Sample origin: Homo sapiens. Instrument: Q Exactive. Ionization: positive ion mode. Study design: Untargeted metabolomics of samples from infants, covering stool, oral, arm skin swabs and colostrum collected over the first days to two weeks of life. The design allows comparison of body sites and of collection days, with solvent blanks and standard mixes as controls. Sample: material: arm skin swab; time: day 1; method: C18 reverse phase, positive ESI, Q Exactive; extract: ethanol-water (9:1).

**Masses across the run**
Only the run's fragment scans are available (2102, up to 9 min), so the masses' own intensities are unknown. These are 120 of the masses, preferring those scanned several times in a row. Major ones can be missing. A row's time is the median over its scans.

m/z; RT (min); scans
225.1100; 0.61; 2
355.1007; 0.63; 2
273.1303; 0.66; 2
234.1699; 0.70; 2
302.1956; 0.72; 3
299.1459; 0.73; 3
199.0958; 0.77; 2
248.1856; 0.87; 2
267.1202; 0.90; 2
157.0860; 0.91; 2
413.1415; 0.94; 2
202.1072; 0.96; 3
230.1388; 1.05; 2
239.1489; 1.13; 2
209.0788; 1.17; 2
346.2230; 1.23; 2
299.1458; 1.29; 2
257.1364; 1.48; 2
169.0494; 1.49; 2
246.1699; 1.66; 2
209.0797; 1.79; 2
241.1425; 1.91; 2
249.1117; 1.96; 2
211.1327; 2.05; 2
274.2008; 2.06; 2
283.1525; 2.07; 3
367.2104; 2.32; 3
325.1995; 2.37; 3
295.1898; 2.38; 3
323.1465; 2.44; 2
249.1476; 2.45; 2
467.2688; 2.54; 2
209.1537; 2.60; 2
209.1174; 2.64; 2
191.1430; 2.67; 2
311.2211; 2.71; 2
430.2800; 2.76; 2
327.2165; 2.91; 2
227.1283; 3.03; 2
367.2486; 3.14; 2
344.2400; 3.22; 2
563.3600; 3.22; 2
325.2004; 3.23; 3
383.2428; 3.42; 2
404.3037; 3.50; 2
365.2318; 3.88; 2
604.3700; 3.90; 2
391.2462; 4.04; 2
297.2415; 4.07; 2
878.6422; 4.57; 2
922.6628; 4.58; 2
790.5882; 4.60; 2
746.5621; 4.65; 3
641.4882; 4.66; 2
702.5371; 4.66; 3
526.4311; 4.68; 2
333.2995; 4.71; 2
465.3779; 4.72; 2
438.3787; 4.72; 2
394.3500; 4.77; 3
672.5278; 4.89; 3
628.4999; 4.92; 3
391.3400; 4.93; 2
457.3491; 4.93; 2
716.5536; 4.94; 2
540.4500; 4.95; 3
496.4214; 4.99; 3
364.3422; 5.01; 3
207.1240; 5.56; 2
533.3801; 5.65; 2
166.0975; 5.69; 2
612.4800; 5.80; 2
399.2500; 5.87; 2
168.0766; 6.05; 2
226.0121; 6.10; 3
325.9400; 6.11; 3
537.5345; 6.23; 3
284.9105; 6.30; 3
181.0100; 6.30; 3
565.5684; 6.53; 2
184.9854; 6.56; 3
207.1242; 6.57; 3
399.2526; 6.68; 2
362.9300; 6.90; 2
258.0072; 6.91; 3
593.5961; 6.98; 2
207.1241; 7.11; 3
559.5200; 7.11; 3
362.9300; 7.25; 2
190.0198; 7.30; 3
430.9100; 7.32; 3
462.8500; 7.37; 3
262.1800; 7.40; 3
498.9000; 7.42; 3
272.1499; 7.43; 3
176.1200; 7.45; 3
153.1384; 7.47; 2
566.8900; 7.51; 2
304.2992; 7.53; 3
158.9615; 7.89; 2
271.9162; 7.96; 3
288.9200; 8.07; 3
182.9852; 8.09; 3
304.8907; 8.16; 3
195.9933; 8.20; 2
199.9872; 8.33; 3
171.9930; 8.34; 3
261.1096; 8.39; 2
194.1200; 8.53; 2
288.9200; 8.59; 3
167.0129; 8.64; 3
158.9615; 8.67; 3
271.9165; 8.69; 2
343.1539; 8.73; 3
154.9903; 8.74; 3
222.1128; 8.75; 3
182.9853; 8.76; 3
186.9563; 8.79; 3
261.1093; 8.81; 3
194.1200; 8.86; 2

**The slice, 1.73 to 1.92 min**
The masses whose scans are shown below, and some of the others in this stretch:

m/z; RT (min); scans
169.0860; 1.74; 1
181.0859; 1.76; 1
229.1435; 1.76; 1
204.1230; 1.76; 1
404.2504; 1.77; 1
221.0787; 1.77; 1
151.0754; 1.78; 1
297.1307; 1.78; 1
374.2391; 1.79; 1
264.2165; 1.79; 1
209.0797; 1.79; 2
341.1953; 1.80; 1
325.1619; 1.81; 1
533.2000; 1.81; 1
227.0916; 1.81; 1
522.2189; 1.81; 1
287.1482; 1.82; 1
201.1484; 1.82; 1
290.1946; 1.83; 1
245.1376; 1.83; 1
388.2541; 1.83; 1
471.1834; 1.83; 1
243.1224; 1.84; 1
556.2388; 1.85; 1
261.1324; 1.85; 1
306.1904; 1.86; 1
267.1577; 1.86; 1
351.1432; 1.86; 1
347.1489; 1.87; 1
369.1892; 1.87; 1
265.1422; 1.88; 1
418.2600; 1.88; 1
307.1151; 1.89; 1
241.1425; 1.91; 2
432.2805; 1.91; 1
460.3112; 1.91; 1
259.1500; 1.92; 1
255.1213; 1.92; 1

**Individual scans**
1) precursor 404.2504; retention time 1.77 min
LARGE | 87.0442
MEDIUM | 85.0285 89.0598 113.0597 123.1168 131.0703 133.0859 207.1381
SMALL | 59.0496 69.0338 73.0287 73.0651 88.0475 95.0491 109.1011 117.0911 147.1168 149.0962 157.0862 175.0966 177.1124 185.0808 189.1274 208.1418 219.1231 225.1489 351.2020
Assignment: Tentative composition C16H38NO10+. This ion alone may not settle the call.
Peak formulas, by exact mass:
- 73.0287 = C3H5O2+
- 85.0285 = C4H5O2+
- 87.0442 = C4H7O2+
- 89.0598 = C4H9O2+
- 95.0491 = C6H7O+
- 113.0597 = C6H9O2+
- 123.1168 = C9H15+
- 131.0703 = C6H11O3+
- 133.0859 = C6H13O3+
- 157.0862 = C8H13O3+
- 175.0966 = C8H15O4+
- 207.1381 = C13H19O2+
- 351.2020 = C16H31O8+ (2 H2O + NH3 lost)

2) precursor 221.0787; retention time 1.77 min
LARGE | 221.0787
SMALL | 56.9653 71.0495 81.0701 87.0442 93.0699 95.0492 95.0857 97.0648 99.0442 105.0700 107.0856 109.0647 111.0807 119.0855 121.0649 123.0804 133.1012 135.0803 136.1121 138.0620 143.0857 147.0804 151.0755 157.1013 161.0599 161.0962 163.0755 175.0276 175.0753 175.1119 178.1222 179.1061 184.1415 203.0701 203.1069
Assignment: Likely formula C10H14O4 ([M+Na]+, ion C10H14NaO4+). This scan alone may not settle the call.
Peak formulas, by exact mass:
- 71.0495 = C4H7O+ (C6H7NaO3 lost)
- 81.0701 = C6H9+ (C4H5NaO4 lost)
- 87.0442 = C4H7O2+ (C6H7NaO2 lost)
- 93.0699 = C7H9+ (C3H5NaO4 lost)
- 95.0492 = C6H7O+ (C4H7NaO3 lost)
- 95.0857 = C7H11+ (C3H3NaO4 lost)
- 97.0648 = C6H9O+ (C4H5NaO3 lost)
- 99.0442 = C5H7O2+ (C5H7NaO2 lost)
- 105.0700 = C8H9+ (C2H5NaO4 lost)
- 107.0856 = C8H11+ (C2H3NaO4 lost)
- 109.0647 = C7H9O+ (C3H5NaO3 lost)
- 111.0807 = C7H11O+ (C3H3NaO3 lost)
- 119.0855 = C9H11+ (CH3NaO4 lost)
- 121.0649 = C8H9O+ (C2H5NaO3 lost)
- 135.0803 = C9H11O+ (CH3NaO3 lost)
- 147.0804 = C10H11O+
- 151.0755 = C9H11O2+ (CH3NaO2 lost)
- 161.0599 = C10H9O2+
- 163.0755 = C10H11O2+
- 221.0787 = C10H14NaO4+ precursor

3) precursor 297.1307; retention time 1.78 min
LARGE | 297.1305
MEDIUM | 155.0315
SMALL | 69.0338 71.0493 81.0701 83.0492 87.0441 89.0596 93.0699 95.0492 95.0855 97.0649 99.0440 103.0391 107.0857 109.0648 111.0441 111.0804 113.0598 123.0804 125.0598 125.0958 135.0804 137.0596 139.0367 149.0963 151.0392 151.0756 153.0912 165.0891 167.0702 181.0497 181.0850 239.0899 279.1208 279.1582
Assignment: Likely formula C13H22O6 ([M+Na]+, ion C13H22NaO6+).
Peak formulas, by exact mass:
- 69.0338 = C4H5O+
- 71.0493 = C4H7O+
- 81.0701 = C6H9+
- 83.0492 = C5H7O+
- 87.0441 = C4H7O2+
- 89.0596 = C4H9O2+
- 93.0699 = C7H9+
- 95.0492 = C6H7O+
- 95.0855 = C7H11+
- 97.0649 = C6H9O+
- 99.0440 = C5H7O2+ (C8H15NaO4 lost)
- 103.0391 = C4H7O3+ (C9H15NaO3 lost)
- 107.0857 = C8H11+ (C5H11NaO6 lost)
- 109.0648 = C7H9O+ (C6H13NaO5 lost)
- 111.0441 = C6H7O2+ (C7H15NaO4 lost)
- 111.0804 = C7H11O+ (C6H11NaO5 lost)
- 113.0598 = C6H9O2+ (C7H13NaO4 lost)
- 125.0598 = C7H9O2+ (C6H13NaO4 lost)
- 135.0804 = C9H11O+
- 137.0596 = C8H9O2+
- 139.0367 = C5H8NaO3+ (C8H14O3 lost)
- 149.0963 = C10H13O+
- 151.0392 = C8H7O3+
- 151.0756 = C9H11O2+
- 153.0912 = C9H13O2+ (C4H9NaO4 lost)
- 155.0315 = C5H8NaO4+ (C8H14O2 lost)
- 165.0891 = C8H14NaO2+ (C5H8O4 lost)
- 167.0702 = C9H11O3+
- 181.0850 = C10H13O3+
- 279.1208 = C13H20NaO5+ (H2O lost)
- 297.1305 = C13H22NaO6+ precursor

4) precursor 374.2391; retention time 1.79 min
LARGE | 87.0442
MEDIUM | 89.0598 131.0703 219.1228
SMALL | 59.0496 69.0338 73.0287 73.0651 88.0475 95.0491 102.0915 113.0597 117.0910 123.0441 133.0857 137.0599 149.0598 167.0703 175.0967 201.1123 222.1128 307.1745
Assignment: Tentative composition C15H36NO9+.
Candidates for C15H32O9 [M+NH4]+, with the chance of each:
- COC(O)COCCOCCOCCOCCOCCOCCO, p=41%
- something else, p=59%
Peak formulas, by exact mass:
- 73.0287 = C3H5O2+
- 87.0442 = C4H7O2+
- 89.0598 = C4H9O2+
- 113.0597 = C6H9O2+
- 131.0703 = C6H11O3+
- 175.0967 = C8H15O4+
- 307.1745 = C14H27O7+

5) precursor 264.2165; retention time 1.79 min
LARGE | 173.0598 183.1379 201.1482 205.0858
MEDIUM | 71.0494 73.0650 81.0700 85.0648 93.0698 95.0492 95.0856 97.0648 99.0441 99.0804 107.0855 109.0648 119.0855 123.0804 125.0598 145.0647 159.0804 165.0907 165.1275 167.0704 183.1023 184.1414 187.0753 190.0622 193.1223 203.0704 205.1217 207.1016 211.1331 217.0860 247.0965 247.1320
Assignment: Likely formula C13H26O4 ([M+NH4]+, ion C13H30NO4+).
Peak formulas, by exact mass:
- 71.0494 = C4H7O+
- 73.0650 = C4H9O+ (C9H21NO3 lost)
- 81.0700 = C6H9+
- 85.0648 = C5H9O+
- 93.0698 = C7H9+
- 95.0492 = C6H7O+
- 95.0856 = C7H11+
- 97.0648 = C6H9O+
- 99.0441 = C5H7O2+
- 99.0804 = C6H11O+
- 107.0855 = C8H11+
- 109.0648 = C7H9O+
- 119.0855 = C9H11+
- 125.0598 = C7H9O2+
- 165.1275 = C11H17O+
- 183.1379 = C11H19O2+
- 201.1482 = C11H21O3+

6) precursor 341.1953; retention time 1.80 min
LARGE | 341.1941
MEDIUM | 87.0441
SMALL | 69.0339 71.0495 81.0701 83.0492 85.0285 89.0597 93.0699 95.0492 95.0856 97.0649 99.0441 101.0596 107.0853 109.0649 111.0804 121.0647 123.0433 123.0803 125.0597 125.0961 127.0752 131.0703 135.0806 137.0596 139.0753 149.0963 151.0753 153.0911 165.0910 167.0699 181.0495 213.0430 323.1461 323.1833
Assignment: Tentative composition C16H30NaO6+. This scan alone may not settle the call.
Peak formulas, by exact mass:
- 69.0339 = C4H5O+
- 71.0495 = C4H7O+
- 81.0701 = C6H9+
- 83.0492 = C5H7O+
- 85.0285 = C4H5O2+
- 87.0441 = C4H7O2+
- 89.0597 = C4H9O2+
- 93.0699 = C7H9+
- 95.0492 = C6H7O+
- 95.0856 = C7H11+
- 97.0649 = C6H9O+
- 99.0441 = C5H7O2+
- 101.0596 = C5H9O2+
- 107.0853 = C8H11+
- 109.0649 = C7H9O+
- 111.0804 = C7H11O+
- 121.0647 = C8H9O+
- 123.0433 = C7H7O2+
- 125.0597 = C7H9O2+
- 127.0752 = C7H11O2+
- 131.0703 = C6H11O3+
- 135.0806 = C9H11O+
- 137.0596 = C8H9O2+
- 139.0753 = C8H11O2+
- 149.0963 = C10H13O+
- 151.0753 = C9H11O2+
- 153.0911 = C9H13O2+
- 165.0910 = C10H13O2+
- 167.0699 = C9H11O3+
- 323.1833 = C16H28NaO5+ (H2O lost)
- 341.1941 = C16H30NaO6+ precursor

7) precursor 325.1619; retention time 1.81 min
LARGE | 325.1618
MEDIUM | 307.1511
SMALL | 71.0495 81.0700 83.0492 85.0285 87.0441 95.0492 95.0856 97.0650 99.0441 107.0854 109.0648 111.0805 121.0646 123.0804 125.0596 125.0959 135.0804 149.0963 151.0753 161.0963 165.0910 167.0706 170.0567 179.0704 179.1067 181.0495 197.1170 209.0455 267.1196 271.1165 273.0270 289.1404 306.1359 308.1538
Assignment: Likely formula C15H26O6 ([M+Na]+, ion C15H26NaO6+).
Peak formulas, by exact mass:
- 71.0495 = C4H7O+
- 81.0700 = C6H9+
- 83.0492 = C5H7O+
- 85.0285 = C4H5O2+
- 87.0441 = C4H7O2+
- 95.0492 = C6H7O+
- 95.0856 = C7H11+
- 97.0650 = C6H9O+
- 99.0441 = C5H7O2+
- 107.0854 = C8H11+
- 109.0648 = C7H9O+
- 111.0805 = C7H11O+
- 121.0646 = C8H9O+
- 125.0596 = C7H9O2+
- 135.0804 = C9H11O+
- 149.0963 = C10H13O+
- 151.0753 = C9H11O2+
- 161.0963 = C11H13O+
- 165.0910 = C10H13O2+
- 167.0706 = C9H11O3+
- 179.1067 = C11H15O2+
- 197.1170 = C11H17O3+ (C4H9NaO3 lost)
- 267.1196 = C12H20NaO5+ (C3H6O lost)
- 307.1511 = C15H24NaO5+ (H2O lost)
- 325.1618 = C15H26NaO6+ precursor

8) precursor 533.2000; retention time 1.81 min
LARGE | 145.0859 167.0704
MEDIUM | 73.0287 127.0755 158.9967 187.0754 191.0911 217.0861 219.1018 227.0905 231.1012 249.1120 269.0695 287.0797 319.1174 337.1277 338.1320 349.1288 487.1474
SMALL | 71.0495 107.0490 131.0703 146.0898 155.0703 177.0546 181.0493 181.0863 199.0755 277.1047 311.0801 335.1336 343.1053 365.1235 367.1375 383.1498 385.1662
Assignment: Ion formula C27H33O11+; adduct and structure open. This scan alone may not settle the call.
Peak formulas, by exact mass:
- 71.0495 = C4H7O+
- 73.0287 = C3H5O2+
- 107.0490 = C7H7O+
- 127.0755 = C7H11O2+
- 131.0703 = C6H11O3+
- 145.0859 = C7H13O3+
- 155.0703 = C8H11O3+
- 167.0704 = C9H11O3+
- 177.0546 = C10H9O3+
- 181.0493 = C9H9O4+
- 181.0863 = C10H13O3+
- 187.0754 = C12H11O2+
- 191.0911 = C8H15O5+
- 199.0755 = C13H11O2+
- 217.0861 = C13H13O3+
- 219.1018 = C13H15O3+
- 227.0905 = C11H15O5+
- 231.1012 = C14H15O3+
- 249.1120 = C14H17O4+
- 319.1174 = C17H19O6+
- 335.1336 = C14H23O9+ (C13H10O2 lost)
- 337.1277 = C17H21O7+ (C10H12O4 lost)
- 349.1288 = C18H21O7+ (C9H12O4 lost)
- 365.1235 = C18H21O8+ (C9H12O3 lost)
- 367.1375 = C18H23O8+ (C9H10O3 lost)
- 383.1498 = C22H23O6+ (C5H10O5 lost)
- 385.1662 = C22H25O6+ (C5H8O5 lost)

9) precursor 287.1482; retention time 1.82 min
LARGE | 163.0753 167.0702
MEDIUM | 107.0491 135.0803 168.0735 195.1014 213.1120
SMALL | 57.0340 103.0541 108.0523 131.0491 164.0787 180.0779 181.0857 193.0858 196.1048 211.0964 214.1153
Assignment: Likely formula C14H22O6 ([M+H]+, ion C14H23O6+).
Candidates for C14H22O6 [M+H]+, with the chance of each:
- COc1cc(CCCO)cc(OC)c1OC(CO)CO, p=14%
- something else, p=86%
Peak formulas, by exact mass:
- 107.0491 = C7H7O+ (C7H16O5 lost)
- 135.0803 = C9H11O+ (C5H12O5 lost)
- 167.0702 = C9H11O3+ (C5H12O3 lost)
- 193.0858 = C11H13O3+
- 195.1014 = C11H15O3+ (C3H8O3 lost)
- 211.0964 = C11H15O4+ (C3H8O2 lost)
- 213.1120 = C11H17O4+ (C3H6O2 lost)

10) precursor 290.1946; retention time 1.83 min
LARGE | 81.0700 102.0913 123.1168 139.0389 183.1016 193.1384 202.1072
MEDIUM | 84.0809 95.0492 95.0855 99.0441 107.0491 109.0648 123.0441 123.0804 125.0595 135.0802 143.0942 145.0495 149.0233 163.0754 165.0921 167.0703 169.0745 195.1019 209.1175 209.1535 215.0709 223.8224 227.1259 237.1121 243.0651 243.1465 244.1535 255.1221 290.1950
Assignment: Tentative composition C14H28NO5+. This scan alone may not settle the call.
Peak formulas, by exact mass:
- 81.0700 = C6H9+
- 84.0809 = C5H10N+
- 95.0492 = C6H7O+
- 95.0855 = C7H11+ (C7H17NO5 lost)
- 99.0441 = C5H7O2+ (C9H21NO3 lost)
- 102.0913 = C5H12NO+ (C9H16O4 lost)
- 107.0491 = C7H7O+
- 109.0648 = C7H9O+
- 123.0441 = C7H7O2+
- 123.1168 = C9H15+ (C5H13NO5 lost)
- 125.0595 = C7H9O2+
- 135.0802 = C9H11O+
- 139.0389 = C7H7O3+
- 145.0495 = C6H9O4+ (C8H19NO lost)
- 195.1019 = C11H15O3+
- 202.1072 = C9H16NO4+ (C5H12O lost)
- 209.1175 = C12H17O3+
- 209.1535 = C13H21O2+
- 244.1535 = C12H22NO4+ (C2H6O lost)
- 290.1950 = C14H28NO5+ precursor

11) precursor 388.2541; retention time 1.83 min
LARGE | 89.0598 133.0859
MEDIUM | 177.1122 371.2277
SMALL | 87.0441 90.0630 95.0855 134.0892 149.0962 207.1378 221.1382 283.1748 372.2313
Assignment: [M+NH4]+ of C16H34O9, probably Octaethylene glycol, OCCOCCOCCOCCOCCOCCOCCOCCO. Likely class: Organooxygen compounds.
Candidates for C16H34O9 [M+NH4]+, with the chance of each:
- Octaethylene glycol, OCCOCCOCCOCCOCCOCCOCCOCCO, p=89%
- something else, p=11%
Peak formulas, by exact mass:
- 87.0441 = C4H7O2+
- 89.0598 = C4H9O2+ from *CCOCCO
- 133.0859 = C6H13O3+ from *CCOCCOCCO
- 177.1122 = C8H17O4+ from *CCOCCOCCOCCO
- 371.2277 = C16H35O9+ (NH3 lost)

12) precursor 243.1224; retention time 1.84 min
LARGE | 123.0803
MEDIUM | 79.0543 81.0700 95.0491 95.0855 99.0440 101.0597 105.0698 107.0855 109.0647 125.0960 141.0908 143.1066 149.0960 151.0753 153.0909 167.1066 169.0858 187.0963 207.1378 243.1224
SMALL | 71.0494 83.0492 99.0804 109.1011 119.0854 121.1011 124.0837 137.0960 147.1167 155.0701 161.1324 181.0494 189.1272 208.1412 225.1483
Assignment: Likely formula C12H18O5 ([M+H]+, ion C12H19O5+).
Peak formulas, by exact mass:
- 71.0494 = C4H7O+ (C8H12O4 lost)
- 79.0543 = C6H7+ (C6H12O5 lost)
- 81.0700 = C6H9+ (C6H10O5 lost)
- 83.0492 = C5H7O+ (C7H12O4 lost)
- 95.0491 = C6H7O+ (C6H12O4 lost)
- 95.0855 = C7H11+ (C5H8O5 lost)
- 99.0440 = C5H7O2+ (C7H12O3 lost)
- 99.0804 = C6H11O+ (C6H8O4 lost)
- 101.0597 = C5H9O2+ (C7H10O3 lost)
- 105.0698 = C8H9+ (C4H10O5 lost)
- 107.0855 = C8H11+ (C4H8O5 lost)
- 109.0647 = C7H9O+ (C5H10O4 lost)
- 109.1011 = C8H13+ (C4H6O5 lost)
- 119.0854 = C9H11+ (C3H8O5 lost)
- 137.0960 = C9H13O+ (C3H6O4 lost)
- 141.0908 = C8H13O2+ (C4H6O3 lost)
- 143.1066 = C8H15O2+ (C4H4O3 lost)
- 147.1167 = C11H15+ (CH4O5 lost)
- 149.0960 = C10H13O+ (C2H6O4 lost)
- 151.0753 = C9H11O2+ (C3H8O3 lost)
- 153.0909 = C9H13O2+ (C3H6O3 lost)
- 155.0701 = C8H11O3+ (C4H8O2 lost)
- 167.1066 = C10H15O2+ (C2H4O3 lost)
- 169.0858 = C9H13O3+ (C3H6O2 lost)
- 181.0494 = C9H9O4+
- 187.0963 = C9H15O4+ (C3H4O lost)
- 243.1224 = C12H19O5+ precursor

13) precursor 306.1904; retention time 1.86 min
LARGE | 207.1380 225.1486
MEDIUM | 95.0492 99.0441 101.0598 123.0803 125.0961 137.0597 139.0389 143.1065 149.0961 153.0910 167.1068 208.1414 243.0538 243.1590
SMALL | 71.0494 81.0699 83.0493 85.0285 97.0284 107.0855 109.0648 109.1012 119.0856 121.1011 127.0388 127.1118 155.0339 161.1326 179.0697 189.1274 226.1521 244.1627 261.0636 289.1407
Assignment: Likely formula C14H24O6 ([M+NH4]+, ion C14H28NO6+).
Peak formulas, by exact mass:
- 71.0494 = C4H7O+
- 81.0699 = C6H9+
- 83.0493 = C5H7O+
- 85.0285 = C4H5O2+
- 95.0492 = C6H7O+
- 97.0284 = C5H5O2+
- 99.0441 = C5H7O2+
- 101.0598 = C5H9O2+
- 107.0855 = C8H11+
- 109.0648 = C7H9O+
- 109.1012 = C8H13+ (C6H15NO6 lost)
- 119.0856 = C9H11+
- 127.0388 = C6H7O3+
- 127.1118 = C8H15O+ (C6H13NO5 lost)
- 137.0597 = C8H9O2+
- 139.0389 = C7H7O3+
- 143.1065 = C8H15O2+ (C6H13NO4 lost)
- 149.0961 = C10H13O+
- 153.0910 = C9H13O2+
- 155.0339 = C7H7O4+
- 161.1326 = C12H17+
- 167.1068 = C10H15O2+
- 189.1274 = C13H17O+
- 207.1380 = C13H19O2+
- 225.1486 = C13H21O3+
- 243.1590 = C13H23O4+ (CH5NO2 lost)

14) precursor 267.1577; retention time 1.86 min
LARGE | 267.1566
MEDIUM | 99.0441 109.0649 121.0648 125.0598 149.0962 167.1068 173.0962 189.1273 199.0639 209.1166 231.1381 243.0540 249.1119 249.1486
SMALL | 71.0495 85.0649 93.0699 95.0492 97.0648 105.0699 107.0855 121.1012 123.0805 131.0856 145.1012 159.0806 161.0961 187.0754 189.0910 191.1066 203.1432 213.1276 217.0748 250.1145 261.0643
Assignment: Losses from the precursor: H2O to 249.1486, 2 H2O to 231.1381, 3 H2O to 213.1276, CH2O2 + H2O to 203.1432. Small ions: 145.1012 C11H13+, 131.0856 C10H11+, 107.0855 C8H11+, 105.0699 C8H9+, 93.0699 C7H9+. No formula scored well. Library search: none.

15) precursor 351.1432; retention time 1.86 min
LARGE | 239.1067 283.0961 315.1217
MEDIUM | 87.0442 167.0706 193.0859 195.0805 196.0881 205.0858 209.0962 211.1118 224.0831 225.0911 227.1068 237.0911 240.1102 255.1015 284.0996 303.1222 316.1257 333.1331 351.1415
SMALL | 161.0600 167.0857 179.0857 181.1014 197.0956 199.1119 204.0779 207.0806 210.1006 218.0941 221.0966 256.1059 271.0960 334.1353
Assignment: Tentative composition C18H23O7+. This spectrum alone may not be enough to confirm it.
Peak formulas, by exact mass:
- 87.0442 = C4H7O2+
- 161.0600 = C10H9O2+ (C8H14O5 lost)
- 167.0706 = C9H11O3+ (C9H12O4 lost)
- 167.0857 = C13H11+ (C5H12O7 lost)
- 179.0857 = C14H11+
- 181.1014 = C14H13+ (C4H10O7 lost)
- 193.0859 = C11H13O3+ (C7H10O4 lost)
- 196.0881 = C14H12O+•
- 197.0956 = C14H13O+ (C4H10O6 lost)
- 199.1119 = C14H15O+ (C4H8O6 lost)
- 205.0858 = C12H13O3+ (C6H10O4 lost)
- 207.0806 = C15H11O+
- 209.0962 = C15H13O+
- 211.1118 = C15H15O+ (C3H8O6 lost)
- 221.0966 = C16H13O+
- 224.0831 = C15H12O2+•
- 225.0911 = C15H13O2+
- 227.1068 = C15H15O2+ (C3H8O5 lost)
- 237.0911 = C16H13O2+
- 239.1067 = C16H15O2+
- 255.1015 = C16H15O3+
- 271.0960 = C16H15O4+
- 283.0961 = C17H15O4+
- 303.1222 = C17H19O5+ (CH4O2 lost)
- 315.1217 = C18H19O5+ (2 H2O lost)
- 333.1331 = C18H21O6+ (H2O lost)
- 351.1415 = C18H23O7+ precursor

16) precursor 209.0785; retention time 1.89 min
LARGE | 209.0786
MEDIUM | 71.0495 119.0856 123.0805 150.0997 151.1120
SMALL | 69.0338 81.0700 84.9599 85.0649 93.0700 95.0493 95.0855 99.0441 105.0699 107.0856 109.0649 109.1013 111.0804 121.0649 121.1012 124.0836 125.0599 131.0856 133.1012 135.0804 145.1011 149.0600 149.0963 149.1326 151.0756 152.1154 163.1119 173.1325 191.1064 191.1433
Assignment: Small ions: 109.1013 C8H13+, 107.0856 C8H11+, 95.0855 C7H11+, 93.0700 C7H9+, 81.0700 C6H9+. No formula scored well. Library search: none.

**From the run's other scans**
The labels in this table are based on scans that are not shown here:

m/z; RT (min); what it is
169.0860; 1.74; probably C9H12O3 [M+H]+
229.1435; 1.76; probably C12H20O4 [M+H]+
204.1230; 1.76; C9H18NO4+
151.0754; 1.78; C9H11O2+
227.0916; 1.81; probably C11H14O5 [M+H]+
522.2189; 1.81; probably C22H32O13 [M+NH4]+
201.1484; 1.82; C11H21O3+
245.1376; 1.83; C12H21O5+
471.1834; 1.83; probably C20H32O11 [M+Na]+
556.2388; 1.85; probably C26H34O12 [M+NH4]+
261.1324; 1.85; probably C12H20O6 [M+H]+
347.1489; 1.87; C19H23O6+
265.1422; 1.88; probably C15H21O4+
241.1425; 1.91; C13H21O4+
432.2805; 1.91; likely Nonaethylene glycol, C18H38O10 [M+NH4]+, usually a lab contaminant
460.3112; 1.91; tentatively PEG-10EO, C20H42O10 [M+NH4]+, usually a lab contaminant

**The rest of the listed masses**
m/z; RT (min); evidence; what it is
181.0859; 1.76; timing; probably [M+H-H2O]+ of the molecule that gives 221.0787 (C10H14O4)
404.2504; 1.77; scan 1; tentatively C16H38NO10+
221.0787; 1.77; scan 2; probably C10H14O4 [M+Na]+
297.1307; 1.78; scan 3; probably C13H22O6 [M+Na]+
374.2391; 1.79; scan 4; tentatively C15H36NO9+
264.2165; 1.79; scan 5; probably C13H26O4 [M+NH4]+
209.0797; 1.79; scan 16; not assigned
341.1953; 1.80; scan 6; tentatively C16H30NaO6+
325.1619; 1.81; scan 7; probably C15H26O6 [M+Na]+
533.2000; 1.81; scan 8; probably C27H33O11+
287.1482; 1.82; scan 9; probably C14H22O6 [M+H]+
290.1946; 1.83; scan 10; tentatively C14H28NO5+
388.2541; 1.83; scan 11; likely Octaethylene glycol, C16H34O9 [M+NH4]+, usually a lab contaminant
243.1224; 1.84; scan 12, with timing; probably [M+H-H2O]+ of the molecule that gives 261.1324 (C12H20O6)
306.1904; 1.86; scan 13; probably C14H24O6 [M+NH4]+
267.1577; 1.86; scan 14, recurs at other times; not assigned (perhaps background, or a peak's tail)
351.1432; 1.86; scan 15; tentatively C18H23O7+
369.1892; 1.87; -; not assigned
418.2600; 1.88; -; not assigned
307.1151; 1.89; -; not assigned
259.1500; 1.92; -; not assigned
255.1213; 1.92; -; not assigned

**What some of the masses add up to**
- At 1.77 min, 2 masses probably come from one molecule, C10H14O4: 221.0787 [M+Na]+ and 181.0859 [M+H-H2O]+.
- At 1.85 min, 2 masses probably come from one molecule, C12H20O6: 261.1324 [M+H]+ and 243.1224 [M+H-H2O]+.